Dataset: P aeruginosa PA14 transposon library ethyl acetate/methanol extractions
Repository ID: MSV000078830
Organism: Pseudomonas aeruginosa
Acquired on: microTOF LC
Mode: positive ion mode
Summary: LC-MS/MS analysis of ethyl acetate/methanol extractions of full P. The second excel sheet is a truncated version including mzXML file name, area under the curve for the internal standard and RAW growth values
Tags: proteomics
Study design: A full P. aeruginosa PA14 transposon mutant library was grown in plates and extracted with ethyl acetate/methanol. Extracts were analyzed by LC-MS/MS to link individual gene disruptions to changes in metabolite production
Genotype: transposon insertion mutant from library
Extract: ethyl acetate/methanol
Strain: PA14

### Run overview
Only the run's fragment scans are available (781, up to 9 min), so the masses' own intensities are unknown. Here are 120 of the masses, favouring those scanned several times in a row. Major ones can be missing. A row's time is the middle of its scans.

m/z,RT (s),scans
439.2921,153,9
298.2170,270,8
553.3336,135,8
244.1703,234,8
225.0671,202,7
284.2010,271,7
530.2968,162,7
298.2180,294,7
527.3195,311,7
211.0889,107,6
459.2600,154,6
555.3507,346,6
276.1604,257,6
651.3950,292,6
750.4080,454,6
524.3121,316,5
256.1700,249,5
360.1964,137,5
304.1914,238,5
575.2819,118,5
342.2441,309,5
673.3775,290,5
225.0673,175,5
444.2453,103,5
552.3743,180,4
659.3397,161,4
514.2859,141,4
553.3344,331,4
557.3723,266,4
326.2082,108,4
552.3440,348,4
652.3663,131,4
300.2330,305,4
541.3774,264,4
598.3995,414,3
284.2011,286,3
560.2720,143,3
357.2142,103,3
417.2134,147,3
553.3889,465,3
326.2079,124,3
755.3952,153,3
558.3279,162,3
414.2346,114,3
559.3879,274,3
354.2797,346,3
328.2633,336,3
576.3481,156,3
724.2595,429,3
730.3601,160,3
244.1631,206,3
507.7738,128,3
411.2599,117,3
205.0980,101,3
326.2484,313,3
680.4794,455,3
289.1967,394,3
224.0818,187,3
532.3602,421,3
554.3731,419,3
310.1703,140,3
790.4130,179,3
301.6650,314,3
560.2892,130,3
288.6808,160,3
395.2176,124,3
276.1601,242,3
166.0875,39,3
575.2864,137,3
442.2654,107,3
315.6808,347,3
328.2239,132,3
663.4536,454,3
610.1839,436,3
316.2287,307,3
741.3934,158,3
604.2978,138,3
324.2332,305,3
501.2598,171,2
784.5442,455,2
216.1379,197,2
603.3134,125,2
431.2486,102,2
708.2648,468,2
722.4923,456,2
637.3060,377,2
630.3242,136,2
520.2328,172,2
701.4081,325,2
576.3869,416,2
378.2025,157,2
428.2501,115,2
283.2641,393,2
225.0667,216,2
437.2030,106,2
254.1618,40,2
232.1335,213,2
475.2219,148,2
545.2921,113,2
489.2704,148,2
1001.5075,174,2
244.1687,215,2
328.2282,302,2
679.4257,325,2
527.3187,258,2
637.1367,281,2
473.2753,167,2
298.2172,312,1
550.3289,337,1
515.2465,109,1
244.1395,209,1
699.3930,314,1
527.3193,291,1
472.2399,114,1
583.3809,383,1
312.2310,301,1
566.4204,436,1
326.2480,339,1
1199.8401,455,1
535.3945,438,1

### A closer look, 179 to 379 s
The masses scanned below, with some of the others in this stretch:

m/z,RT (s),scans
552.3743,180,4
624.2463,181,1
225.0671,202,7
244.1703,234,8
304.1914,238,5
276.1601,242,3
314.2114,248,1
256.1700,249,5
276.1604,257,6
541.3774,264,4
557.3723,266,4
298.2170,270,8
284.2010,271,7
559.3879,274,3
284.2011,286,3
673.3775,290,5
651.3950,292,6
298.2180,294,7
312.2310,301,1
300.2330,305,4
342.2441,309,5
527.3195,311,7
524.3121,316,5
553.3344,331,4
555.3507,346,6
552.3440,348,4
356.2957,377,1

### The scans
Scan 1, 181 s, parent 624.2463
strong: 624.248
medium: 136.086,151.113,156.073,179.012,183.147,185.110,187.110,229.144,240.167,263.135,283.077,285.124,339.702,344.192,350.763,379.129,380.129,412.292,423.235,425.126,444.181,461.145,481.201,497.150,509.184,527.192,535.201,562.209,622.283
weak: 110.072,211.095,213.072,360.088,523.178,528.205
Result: Ion C29H39N5NaO7S+, likely [M+Na]+ of C29H39N5O7S; structure open. Another ion of the same compound would help confirm this. (p = 0.75).
Fragment ions:
- m/z 110.072 C5H8N3+
- m/z 151.113 C10H15O+
- m/z 183.147 C8H20N2NaO+
- m/z 624.248 C29H39N5NaO7S+ (precursor)

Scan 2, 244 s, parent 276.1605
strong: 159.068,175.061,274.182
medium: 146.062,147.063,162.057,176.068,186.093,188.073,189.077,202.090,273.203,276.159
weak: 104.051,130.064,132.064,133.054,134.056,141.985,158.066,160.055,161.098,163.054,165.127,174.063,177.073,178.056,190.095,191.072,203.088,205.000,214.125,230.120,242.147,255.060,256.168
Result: Ion formula probably C16H22NO3+. This scan alone may not settle the call. Much of the strong signal is not assigned to this ion.

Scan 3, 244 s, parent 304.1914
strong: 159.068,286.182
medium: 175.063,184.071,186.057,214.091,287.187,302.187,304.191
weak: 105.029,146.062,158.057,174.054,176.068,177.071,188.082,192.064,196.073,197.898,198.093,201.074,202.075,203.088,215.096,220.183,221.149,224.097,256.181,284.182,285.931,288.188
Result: Ion formula probably C18H26NO3+. (p = 0.59).
Fragment ions:
- m/z 174.054 C10H8NO2+ (C8H18O lost)
- m/z 192.064 C10H10NO3+ (C8H16 lost)
- m/z 286.182 C18H24NO2+ (H2O lost)

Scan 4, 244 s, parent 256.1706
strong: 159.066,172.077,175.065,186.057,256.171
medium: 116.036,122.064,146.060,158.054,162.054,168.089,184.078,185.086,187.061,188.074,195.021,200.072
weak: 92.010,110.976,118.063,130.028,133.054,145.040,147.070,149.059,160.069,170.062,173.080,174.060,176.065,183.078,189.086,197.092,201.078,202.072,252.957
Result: Likely calcium adduct ion: CaC13H28O2+. (p = 0.89)

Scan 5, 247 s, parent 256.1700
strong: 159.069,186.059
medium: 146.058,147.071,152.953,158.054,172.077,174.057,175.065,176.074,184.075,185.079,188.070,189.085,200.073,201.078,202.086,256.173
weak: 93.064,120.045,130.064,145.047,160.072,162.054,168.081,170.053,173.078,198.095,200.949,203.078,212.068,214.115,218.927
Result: Ion formula C17H22NO+; adduct and structure open. This scan alone may not settle the call. Much of the strong signal is not assigned to this ion.

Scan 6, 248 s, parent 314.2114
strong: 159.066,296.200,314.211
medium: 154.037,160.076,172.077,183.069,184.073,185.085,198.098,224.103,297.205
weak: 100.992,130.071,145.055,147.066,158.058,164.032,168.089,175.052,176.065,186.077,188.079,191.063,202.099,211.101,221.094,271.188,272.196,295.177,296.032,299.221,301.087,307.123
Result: Ion formula probably C20H28NO2+. (p = 0.80).
Possible structures for C20H27NO2 [M+H]+ (probability):
- 4-ethyl-1-(6-methoxyquinolin-4-yl)-5-methylhept-6-en-1-ol, C=CC(C)C(CC)CCC(O)c1ccnc2ccc(OC)cc12 0.10
- none of these 0.90
Fragment ions:
- m/z 160.076 C10H10NO+ (C10H18O lost)
- m/z 172.077 C11H10NO+ (C9H18O lost)
- m/z 296.200 C20H26NO+ (H2O lost)
- m/z 314.211 C20H28NO2+ (precursor)

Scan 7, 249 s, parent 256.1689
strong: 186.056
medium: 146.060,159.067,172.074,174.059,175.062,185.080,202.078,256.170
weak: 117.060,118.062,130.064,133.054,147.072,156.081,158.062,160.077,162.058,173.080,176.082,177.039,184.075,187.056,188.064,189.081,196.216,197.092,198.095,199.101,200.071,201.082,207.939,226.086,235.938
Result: Ion formula probably C17H22NO+. This scan alone may not settle the call. Much of the strong signal is not assigned to this ion.

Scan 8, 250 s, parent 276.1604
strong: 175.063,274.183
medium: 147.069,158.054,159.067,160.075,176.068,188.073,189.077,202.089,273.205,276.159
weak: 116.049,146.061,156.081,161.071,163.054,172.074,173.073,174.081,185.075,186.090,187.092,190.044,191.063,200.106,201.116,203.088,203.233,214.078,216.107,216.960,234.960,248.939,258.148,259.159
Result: Ion C16H22NO3+, likely [M+H]+ of C16H21NO3; structure open. (p = 0.79). Class: Quinolines and derivatives. This scan alone may not settle the call.
Possible structures (probability):
- 2-heptyl-1,3-dihydroxyquinolin-4-one, CCCCCCCc1c(O)c(=O)c2ccccc2n1O as [M+H]+ 0.11
- 1-hydroxy-2-(7-hydroxyheptyl)quinolin-1-ium-4-ol, OCCCCCCCc1cc(O)c2ccccc2[n+]1O as [M+H]+ 0.09
- 3-hydroxy-2-(7-hydroxyheptyl)-1H-quinolin-4-one, OCCCCCCCc1nc2ccccc2c(O)c1O as [M+H]+ (in silico) 0.09
- none of these 0.71
Fragment ions:
- m/z 146.061 C9H8NO+ (C7H14O2 lost)
- m/z 160.075 C10H10NO+ (C6H12O2 lost)
- m/z 163.054 C13H7+
- m/z 172.074 C11H10NO+ (C5H12O2 lost)
- m/z 186.090 C12H12NO+ (C4H10O2 lost)
- m/z 200.106 C13H14NO+ (C3H8O2 lost)
- m/z 202.089 C12H12NO2+ (C4H10O lost)
- m/z 258.148 C16H20NO2+ (H2O lost)
- m/z 276.159 C16H22NO3+ (precursor)

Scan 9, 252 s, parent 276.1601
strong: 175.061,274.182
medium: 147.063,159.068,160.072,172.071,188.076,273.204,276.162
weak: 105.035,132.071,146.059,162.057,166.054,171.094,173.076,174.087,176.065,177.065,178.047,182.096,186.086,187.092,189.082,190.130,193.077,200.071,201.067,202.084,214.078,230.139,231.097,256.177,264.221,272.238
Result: Ion formula probably C16H22NO3+. This scan alone may not settle the call. Much of the strong signal is not assigned to this ion.

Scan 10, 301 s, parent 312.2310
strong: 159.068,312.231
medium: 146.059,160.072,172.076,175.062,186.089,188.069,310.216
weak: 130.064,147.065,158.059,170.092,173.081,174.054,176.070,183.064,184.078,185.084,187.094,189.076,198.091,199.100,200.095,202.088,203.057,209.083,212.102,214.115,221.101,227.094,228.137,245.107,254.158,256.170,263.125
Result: Ion C21H30NO+, likely [M+H]+ of C21H29NO; structure open. This scan alone may not settle the call. (p = 0.72).
Possible structures for C21H29NO [M+H]+ (probability):
- 2-(3'-(2'-hexylcyclopropyl)propyl)-4-hydroxyquinoline, CCCCCCC1CC1CCCc1cc(=O)c2ccccc2[nH]1 0.06
- CCCCCCC=CCCCCc1cc(=O)c2ccccc2[nH]1 (in silico) 0.04
- none of these 0.90
Fragment ions:
- m/z 146.059 C9H8NO+ (C12H22 lost)
- m/z 158.059 C10H8NO+ (C11H22 lost)
- m/z 172.076 C11H10NO+ (C10H20 lost)
- m/z 184.078 C12H10NO+ (C9H20 lost)
- m/z 186.089 C12H12NO+ (C9H18 lost)
- m/z 198.091 C13H12NO+ (C8H18 lost)
- m/z 228.137 C15H18NO+ (C6H12 lost)
- m/z 312.231 C21H30NO+ (precursor)

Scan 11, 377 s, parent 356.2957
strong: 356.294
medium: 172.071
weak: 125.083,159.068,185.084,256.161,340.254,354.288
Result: Ion formula probably C24H38NO+. This scan alone may not settle the call.

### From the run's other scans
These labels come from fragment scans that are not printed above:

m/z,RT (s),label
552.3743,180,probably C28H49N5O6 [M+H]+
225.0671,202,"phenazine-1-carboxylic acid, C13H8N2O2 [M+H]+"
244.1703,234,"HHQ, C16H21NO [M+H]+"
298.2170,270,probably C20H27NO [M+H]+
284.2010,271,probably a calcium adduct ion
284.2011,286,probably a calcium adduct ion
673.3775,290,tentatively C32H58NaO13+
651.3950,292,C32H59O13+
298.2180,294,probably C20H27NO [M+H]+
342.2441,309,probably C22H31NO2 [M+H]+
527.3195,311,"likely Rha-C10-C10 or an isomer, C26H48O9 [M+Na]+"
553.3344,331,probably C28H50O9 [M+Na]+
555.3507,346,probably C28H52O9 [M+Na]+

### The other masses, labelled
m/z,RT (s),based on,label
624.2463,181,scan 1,probably C29H39N5O7S [M+Na]+
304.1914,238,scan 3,tentatively C18H26NO3+
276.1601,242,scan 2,tentatively C16H22NO3+ (the spectrum may be mixed)
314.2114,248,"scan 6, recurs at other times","tentatively C20H28NO2+ (perhaps background, or a peak's tail)"
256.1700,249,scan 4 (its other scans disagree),probably a calcium adduct ion
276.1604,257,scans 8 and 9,probably C16H21NO3 [M+H]+
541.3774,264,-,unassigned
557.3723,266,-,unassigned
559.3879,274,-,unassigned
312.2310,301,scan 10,probably C21H29NO [M+H]+
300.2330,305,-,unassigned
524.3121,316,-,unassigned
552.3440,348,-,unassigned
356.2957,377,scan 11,tentatively C24H38NO+